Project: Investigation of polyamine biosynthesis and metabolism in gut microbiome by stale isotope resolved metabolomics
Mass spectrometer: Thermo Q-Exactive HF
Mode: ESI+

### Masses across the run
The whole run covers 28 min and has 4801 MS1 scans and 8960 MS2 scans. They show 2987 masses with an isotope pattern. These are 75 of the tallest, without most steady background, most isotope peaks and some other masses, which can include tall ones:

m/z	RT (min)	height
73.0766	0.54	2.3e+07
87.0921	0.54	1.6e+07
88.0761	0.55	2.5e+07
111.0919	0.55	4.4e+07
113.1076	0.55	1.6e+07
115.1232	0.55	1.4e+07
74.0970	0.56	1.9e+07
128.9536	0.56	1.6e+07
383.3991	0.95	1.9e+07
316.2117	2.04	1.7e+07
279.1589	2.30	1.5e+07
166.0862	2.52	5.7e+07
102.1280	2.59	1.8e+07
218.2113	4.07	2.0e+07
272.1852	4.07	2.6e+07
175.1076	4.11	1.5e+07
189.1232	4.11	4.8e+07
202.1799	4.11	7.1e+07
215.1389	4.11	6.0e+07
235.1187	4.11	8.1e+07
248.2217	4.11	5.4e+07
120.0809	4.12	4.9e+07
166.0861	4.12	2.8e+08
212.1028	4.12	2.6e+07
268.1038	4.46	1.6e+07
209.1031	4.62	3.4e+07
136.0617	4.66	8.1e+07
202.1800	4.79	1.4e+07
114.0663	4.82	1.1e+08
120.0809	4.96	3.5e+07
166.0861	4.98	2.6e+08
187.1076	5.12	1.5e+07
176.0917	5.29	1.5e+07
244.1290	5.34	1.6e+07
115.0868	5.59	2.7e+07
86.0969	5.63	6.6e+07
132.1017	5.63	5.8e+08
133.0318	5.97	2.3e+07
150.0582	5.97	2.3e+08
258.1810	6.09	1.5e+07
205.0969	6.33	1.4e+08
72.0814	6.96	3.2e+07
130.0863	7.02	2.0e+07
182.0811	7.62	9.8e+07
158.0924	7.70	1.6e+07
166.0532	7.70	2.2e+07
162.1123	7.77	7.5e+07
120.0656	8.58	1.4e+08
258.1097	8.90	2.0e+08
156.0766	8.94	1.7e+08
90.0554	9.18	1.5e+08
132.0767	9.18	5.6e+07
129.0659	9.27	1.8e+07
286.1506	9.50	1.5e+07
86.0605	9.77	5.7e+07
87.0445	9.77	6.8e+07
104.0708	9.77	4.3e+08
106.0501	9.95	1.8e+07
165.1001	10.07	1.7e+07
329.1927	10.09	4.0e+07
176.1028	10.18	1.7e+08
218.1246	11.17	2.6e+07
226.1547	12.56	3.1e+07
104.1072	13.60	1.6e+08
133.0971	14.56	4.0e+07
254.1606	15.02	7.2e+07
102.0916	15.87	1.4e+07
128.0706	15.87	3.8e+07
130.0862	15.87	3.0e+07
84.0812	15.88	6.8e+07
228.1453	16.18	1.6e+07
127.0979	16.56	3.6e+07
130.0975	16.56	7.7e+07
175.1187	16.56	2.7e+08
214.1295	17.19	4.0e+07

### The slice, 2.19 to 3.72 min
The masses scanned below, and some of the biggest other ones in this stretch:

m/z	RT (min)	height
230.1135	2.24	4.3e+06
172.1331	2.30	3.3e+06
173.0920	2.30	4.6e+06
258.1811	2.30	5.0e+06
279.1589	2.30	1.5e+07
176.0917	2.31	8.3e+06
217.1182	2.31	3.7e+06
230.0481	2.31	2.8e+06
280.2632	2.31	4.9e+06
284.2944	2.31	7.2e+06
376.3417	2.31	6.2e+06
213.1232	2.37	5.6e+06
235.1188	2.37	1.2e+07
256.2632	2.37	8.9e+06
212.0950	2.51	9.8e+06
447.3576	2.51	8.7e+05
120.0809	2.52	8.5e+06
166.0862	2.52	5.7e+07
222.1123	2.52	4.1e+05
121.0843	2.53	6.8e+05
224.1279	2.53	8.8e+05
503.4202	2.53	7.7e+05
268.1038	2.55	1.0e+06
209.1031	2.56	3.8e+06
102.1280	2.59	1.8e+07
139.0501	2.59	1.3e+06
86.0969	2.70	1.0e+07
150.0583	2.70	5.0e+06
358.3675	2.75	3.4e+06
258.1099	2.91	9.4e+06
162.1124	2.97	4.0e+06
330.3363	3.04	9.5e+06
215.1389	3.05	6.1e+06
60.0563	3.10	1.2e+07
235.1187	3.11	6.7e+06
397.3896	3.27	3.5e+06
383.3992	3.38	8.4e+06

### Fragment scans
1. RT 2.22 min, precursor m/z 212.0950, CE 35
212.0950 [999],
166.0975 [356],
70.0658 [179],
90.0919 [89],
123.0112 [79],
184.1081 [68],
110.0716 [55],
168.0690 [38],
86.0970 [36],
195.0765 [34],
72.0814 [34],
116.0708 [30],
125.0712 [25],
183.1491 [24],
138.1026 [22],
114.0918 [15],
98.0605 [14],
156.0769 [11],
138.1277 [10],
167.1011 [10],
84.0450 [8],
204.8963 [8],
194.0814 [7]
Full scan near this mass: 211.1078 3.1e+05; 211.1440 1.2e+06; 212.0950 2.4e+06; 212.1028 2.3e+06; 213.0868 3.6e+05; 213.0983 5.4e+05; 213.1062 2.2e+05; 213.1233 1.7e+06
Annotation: Low-mass fragments fit 138.1026 C7H12N3+, 110.0716 C5H8N3+, 90.0919 C4H12NO+, 86.0970 C5H12N+, 72.0814 C4H10N+, 70.0658 C4H8N+. Often a marker: 110.0716 (histidine immonium), 70.0658 (proline immonium); isomers are possible. Formula: undetermined. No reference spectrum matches. The spectrum may be mixed.

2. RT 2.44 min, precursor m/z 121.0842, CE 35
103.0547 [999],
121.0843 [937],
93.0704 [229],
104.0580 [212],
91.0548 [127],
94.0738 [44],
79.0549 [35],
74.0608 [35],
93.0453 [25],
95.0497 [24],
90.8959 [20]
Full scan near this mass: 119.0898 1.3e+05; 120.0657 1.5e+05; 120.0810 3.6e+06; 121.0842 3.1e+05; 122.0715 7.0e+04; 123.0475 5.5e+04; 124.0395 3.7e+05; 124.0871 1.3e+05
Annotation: The ion is C8H10N+. The selected precursor is its M+1 isotope peak.

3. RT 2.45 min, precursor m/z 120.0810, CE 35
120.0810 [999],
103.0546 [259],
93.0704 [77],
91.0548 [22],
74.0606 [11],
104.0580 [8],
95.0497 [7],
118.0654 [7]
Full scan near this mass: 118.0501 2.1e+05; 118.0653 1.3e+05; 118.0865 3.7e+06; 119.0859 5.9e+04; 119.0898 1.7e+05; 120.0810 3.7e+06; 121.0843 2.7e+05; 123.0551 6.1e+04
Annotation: The ion is C8H10N+. Possibly formed in the source.
Peaks:
- m/z 91.0548 C7H7+ loss of CH3N
- m/z 93.0704 C7H9+ loss of HCN
- m/z 103.0546 C8H7+ loss of NH3
- m/z 120.0810 C8H10N+ precursor

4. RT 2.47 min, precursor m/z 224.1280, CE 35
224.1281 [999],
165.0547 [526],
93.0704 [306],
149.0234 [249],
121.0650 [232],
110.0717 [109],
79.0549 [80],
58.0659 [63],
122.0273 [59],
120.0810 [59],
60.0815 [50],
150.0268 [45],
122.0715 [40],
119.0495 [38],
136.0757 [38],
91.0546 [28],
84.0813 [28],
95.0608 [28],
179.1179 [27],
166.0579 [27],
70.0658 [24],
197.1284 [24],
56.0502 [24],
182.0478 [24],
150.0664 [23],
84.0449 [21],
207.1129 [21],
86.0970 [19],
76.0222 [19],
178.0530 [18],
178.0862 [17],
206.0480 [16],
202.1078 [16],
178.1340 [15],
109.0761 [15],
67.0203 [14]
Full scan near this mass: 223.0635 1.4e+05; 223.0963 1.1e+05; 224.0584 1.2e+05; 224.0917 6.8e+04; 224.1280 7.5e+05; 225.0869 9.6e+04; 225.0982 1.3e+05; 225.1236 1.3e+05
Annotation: The ion is C12H18NO3+.
Peaks:
- m/z 56.0502 C3H6N+
- m/z 58.0659 C3H8N+
- m/z 60.0815 C3H10N+
- m/z 70.0658 C4H8N+
- m/z 79.0549 C6H7+
- m/z 84.0449 C4H6NO+
- m/z 84.0813 C5H10N+
- m/z 91.0546 C7H7+
- m/z 93.0704 C7H9+
- m/z 119.0495 C8H7O+
- m/z 120.0810 C8H10N+
- m/z 121.0650 C8H9O+
- m/z 136.0757 C8H10NO+ loss of C4H8O2
- m/z 165.0547 C9H9O3+ loss of C3H9N
- m/z 224.1281 C12H18NO3+ precursor

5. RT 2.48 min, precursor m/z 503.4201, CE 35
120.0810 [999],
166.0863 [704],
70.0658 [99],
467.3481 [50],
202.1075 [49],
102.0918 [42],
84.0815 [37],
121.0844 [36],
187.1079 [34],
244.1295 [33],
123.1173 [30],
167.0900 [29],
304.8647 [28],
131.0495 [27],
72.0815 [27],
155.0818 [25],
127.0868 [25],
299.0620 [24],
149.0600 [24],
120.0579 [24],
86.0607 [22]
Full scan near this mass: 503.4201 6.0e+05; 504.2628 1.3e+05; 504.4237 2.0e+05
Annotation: C31H55N2O3+; most likely C31H51NO3 as [M+NH4]+. No structure assigned. Class: Carboxylic acids and derivatives.
Peaks:
- m/z 70.0658 C4H8N+
- m/z 102.0918 C5H12NO+
- m/z 120.0810 C8H10N+
- m/z 166.0863 C9H12NO2+

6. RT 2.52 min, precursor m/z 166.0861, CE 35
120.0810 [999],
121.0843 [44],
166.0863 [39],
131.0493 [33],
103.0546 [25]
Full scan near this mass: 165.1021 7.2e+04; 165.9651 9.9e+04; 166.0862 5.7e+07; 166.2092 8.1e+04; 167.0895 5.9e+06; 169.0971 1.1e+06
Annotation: The ion is C9H12NO2+. Possibly formed in the source.
Peaks:
- m/z 120.0810 C8H10N+ loss of CH2O2
- m/z 166.0863 C9H12NO2+ precursor

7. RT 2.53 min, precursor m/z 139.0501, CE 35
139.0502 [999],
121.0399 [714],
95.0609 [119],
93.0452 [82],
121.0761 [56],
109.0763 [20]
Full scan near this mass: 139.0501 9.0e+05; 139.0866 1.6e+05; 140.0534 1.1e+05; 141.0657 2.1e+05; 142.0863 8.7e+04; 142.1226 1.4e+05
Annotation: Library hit: Urocanic acid; C6H6N2O2; [M+H]+; O=C(O)C=Cc1c[nH]cn1. Belongs to Organoheterocyclic compounds / Azoles.
Peaks:
- m/z 93.0452 C5H5N2+ loss of CH2O2
- m/z 95.0609 C5H7N2+ loss of CO2
- m/z 121.0399 C6H5N2O+ loss of H2O
- m/z 139.0502 C6H7N2O2+ precursor

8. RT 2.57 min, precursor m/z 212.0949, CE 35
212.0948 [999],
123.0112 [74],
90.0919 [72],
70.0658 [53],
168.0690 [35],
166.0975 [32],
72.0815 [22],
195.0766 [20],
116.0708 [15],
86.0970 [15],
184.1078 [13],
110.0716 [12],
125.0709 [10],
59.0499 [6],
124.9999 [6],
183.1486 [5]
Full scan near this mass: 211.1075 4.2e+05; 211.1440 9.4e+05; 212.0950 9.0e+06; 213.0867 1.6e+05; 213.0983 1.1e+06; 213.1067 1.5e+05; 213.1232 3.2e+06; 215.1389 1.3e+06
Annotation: Best ion formula, uncertain: C7H18NO4S+. Class: Organic sulfonic acids and derivatives.
Peaks:
- m/z 59.0499 C3H7O+
- m/z 70.0658 C4H8N+
- m/z 72.0815 C4H10N+
- m/z 86.0970 C5H12N+
- m/z 90.0919 C4H12NO+
- m/z 116.0708 C5H10NO2+
- m/z 123.0112 C3H7O3S+ loss of C4H11NO
- m/z 168.0690 C5H14NO3S+ loss of C2H4O
- m/z 212.0948 C7H18NO4S+ precursor
Structure candidates for C7H17NO4S [M]+, most likely first:
- C[N+](C)(CCO)CCCS(=O)(=O)[O-] (0.37)
- other (0.63)

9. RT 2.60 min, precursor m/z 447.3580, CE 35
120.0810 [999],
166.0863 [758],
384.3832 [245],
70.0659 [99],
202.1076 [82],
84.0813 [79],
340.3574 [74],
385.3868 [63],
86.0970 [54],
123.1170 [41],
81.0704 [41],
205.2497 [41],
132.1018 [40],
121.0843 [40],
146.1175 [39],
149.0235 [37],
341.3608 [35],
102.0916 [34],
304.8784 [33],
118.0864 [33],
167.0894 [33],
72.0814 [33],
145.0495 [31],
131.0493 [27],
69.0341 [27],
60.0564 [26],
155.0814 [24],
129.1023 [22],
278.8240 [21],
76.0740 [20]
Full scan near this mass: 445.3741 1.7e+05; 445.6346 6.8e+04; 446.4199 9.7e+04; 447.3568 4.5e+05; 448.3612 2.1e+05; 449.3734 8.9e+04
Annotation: Probably FA 18:1 amide of phenylalanine, C27H43NO3, as [M+NH4]+.
Peaks:
- m/z 70.0659 C4H8N+
- m/z 81.0704 C6H9+
- m/z 84.0813 C5H10N+
- m/z 86.0970 C5H12N+
- m/z 120.0810 C8H10N+
- m/z 123.1170 C9H15+
- m/z 132.1018 C6H14NO2+
- m/z 166.0863 C9H12NO2+

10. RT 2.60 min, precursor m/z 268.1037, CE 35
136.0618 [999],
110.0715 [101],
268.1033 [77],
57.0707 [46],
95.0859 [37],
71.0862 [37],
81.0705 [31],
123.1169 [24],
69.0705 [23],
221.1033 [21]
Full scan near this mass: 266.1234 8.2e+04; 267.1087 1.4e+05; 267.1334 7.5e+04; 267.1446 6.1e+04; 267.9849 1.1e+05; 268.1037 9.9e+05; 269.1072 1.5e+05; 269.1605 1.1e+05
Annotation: [M+H]+ of C10H13N5O4, probably Adenosine, Nc1ncnc2c1ncn2C1OC(CO)C(O)C1O. Class: Purine nucleosides.
Peaks:
- m/z 57.0707 C4H9+
- m/z 110.0715 C5H8N3+
- m/z 136.0618 C5H6N5+ protonated adenine
- m/z 268.1033 C10H14N5O4+ precursor
Structure candidates for C10H13N5O4 [M+H]+, most likely first:
- Adenosine, Nc1ncnc2c1ncn2C1OC(CO)C(O)C1O (0.79)
- other (0.21)

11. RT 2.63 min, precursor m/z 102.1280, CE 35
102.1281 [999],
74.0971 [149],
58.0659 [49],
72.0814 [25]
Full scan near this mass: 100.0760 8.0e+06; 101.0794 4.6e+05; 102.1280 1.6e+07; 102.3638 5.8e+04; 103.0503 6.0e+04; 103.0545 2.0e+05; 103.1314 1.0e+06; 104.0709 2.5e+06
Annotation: Tentatively Triethylamine, CCN(CC)CC (C6H15N, [M+H]+). Class: Organonitrogen compounds.
Peaks:
- m/z 58.0659 C3H8N+ loss of C3H8
- m/z 72.0814 C4H10N+ loss of C2H6
- m/z 74.0971 C4H12N+ loss of C2H4
- m/z 102.1281 C6H16N+ precursor
Structure candidates for C6H15N [M+H]+, most likely first:
- Triethylamine, CCN(CC)CC (0.55)
- other (0.45)

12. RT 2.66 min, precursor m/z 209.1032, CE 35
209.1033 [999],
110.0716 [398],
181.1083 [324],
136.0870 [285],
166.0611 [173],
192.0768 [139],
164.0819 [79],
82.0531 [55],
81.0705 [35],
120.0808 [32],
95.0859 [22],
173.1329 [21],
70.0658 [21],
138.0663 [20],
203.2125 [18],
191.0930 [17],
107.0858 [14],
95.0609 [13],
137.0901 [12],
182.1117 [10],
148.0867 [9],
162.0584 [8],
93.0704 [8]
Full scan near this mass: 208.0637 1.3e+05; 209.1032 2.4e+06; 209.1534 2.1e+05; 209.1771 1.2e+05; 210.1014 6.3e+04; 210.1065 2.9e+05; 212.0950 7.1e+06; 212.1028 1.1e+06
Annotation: The ion is C9H13N4O2+. Class: Carboxylic acids and derivatives.
Peaks:
- m/z 70.0658 C4H8N+
- m/z 81.0705 C6H9+
- m/z 95.0859 C7H11+
- m/z 110.0716 C5H8N3+ loss of C4H5NO2
- m/z 120.0808 C8H10N+ loss of CH3N3O2
- m/z 136.0870 C7H10N3+ loss of C2H3NO2
- m/z 138.0663 C6H8N3O+ loss of C3H5NO
- m/z 164.0819 C8H10N3O+ loss of CH3NO
- m/z 166.0611 C7H8N3O2+ loss of C2H5N
- m/z 181.1083 C8H13N4O+ loss of CO
- m/z 191.0930 C9H11N4O+ loss of H2O
- m/z 192.0768 C9H10N3O2+ loss of NH3
- m/z 209.1033 C9H13N4O2+ precursor

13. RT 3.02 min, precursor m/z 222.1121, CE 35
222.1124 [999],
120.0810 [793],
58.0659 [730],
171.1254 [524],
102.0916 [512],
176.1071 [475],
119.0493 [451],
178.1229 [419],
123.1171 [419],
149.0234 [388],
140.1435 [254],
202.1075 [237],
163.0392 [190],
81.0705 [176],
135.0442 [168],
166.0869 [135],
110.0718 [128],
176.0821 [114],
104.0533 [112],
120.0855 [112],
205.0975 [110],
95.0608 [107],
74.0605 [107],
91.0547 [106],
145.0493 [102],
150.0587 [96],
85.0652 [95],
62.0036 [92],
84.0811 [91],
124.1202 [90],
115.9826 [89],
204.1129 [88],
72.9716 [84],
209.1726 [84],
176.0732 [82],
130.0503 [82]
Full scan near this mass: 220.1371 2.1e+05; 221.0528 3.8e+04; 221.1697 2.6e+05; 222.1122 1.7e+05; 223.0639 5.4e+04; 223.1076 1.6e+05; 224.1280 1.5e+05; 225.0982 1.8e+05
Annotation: C12H16NO3+; most likely C12H15NO3 as [M+H]+. No structure assigned.
Peaks:
- m/z 58.0659 C3H8N+
- m/z 62.0036 C4N+
- m/z 74.0605 C3H8NO+
- m/z 81.0705 C6H9+
- m/z 84.0811 C5H10N+
- m/z 85.0652 C5H9O+
- m/z 91.0547 C7H7+
- m/z 102.0916 C5H12NO+
- m/z 119.0493 C8H7O+
- m/z 120.0810 C8H10N+
- m/z 123.1171 C9H15+ loss of C3HNO3
- m/z 130.0503 C5H8NO3+ loss of C7H8
- m/z 135.0442 C8H7O2+ loss of C4H9NO
- m/z 149.0234 C8H5O3+ loss of C4H11N
- m/z 163.0392 C9H7O3+ loss of C3H9N
- m/z 166.0869 C9H12NO2+ loss of C3H4O
- m/z 176.1071 C11H14NO+ loss of CH2O2
- m/z 178.1229 C11H16NO+ loss of CO2
- m/z 222.1124 C12H16NO3+ precursor

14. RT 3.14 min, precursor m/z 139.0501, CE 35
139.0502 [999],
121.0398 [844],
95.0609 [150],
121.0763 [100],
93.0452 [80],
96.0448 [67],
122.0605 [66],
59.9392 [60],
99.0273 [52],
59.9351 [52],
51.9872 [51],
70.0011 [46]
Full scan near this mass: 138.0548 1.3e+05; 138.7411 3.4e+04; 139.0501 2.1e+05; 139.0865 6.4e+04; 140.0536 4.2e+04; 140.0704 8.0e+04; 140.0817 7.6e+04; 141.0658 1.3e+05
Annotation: Mass differences fit H2O to 121.0398, CO2 to 95.0609. Low-mass fragments fit 96.0448 C5H6NO+, 95.0609 C5H7N2+, 93.0452 C5H5N2+. Formula: undetermined. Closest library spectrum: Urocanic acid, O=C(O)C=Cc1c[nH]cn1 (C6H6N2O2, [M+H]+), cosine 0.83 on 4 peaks; too weak to name it.

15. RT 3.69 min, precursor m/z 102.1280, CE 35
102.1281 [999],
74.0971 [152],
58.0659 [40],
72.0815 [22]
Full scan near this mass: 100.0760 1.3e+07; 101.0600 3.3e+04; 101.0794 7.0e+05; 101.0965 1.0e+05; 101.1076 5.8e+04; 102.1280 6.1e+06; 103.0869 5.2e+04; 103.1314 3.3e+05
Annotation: Tentatively Triethylamine, CCN(CC)CC (C6H15N, [M+H]+).
Peaks:
- m/z 58.0659 C3H8N+ loss of C3H8
- m/z 72.0815 C4H10N+ loss of C2H6
- m/z 74.0971 C4H12N+ loss of C2H4
- m/z 102.1281 C6H16N+ precursor
Structure candidates for C6H15N [M+H]+, most likely first:
- Triethylamine, CCN(CC)CC (0.55)
- other (0.45)

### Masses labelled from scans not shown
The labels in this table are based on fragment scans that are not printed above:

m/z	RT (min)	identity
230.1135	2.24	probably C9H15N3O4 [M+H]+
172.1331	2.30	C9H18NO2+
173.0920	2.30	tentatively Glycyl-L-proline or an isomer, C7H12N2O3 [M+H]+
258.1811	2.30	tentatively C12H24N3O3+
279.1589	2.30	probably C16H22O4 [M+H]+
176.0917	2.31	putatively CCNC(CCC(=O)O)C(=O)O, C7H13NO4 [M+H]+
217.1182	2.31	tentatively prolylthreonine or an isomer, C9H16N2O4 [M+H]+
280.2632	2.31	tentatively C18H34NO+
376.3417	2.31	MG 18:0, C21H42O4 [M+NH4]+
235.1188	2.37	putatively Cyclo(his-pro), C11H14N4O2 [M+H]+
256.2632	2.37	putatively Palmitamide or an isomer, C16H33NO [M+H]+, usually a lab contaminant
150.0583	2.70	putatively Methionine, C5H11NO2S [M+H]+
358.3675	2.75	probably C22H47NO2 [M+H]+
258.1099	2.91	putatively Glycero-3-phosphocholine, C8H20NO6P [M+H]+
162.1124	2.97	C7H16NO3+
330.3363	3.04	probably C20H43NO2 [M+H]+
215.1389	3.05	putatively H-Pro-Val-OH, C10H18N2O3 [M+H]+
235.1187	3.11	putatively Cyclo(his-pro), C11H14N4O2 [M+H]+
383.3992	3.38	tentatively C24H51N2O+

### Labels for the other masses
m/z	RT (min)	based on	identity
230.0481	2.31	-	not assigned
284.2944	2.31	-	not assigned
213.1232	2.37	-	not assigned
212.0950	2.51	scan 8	tentatively C7H18NO4S+
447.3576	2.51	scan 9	likely FA 18:1 amide of phenylalanine, C27H43NO3 [M+NH4]+
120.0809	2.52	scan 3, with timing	C8H10N+, probably an in-source fragment of the molecule that gives 166.0862 (C9H12NO2+)
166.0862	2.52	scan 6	C9H12NO2+
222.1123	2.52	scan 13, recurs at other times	probably C12H15NO3 [M+H]+ (perhaps background, or a peak's tail)
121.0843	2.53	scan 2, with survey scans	probably an isotope peak of 120.0809
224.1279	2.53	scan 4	C12H18NO3+
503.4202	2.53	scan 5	probably C31H51NO3 [M+NH4]+
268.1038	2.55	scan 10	likely Adenosine, C10H13N5O4 [M+H]+
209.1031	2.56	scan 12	C9H13N4O2+
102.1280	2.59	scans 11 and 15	tentatively Triethylamine, C6H15N [M+H]+, usually a lab contaminant
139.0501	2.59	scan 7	putatively Urocanic acid, C6H6N2O2 [M+H]+
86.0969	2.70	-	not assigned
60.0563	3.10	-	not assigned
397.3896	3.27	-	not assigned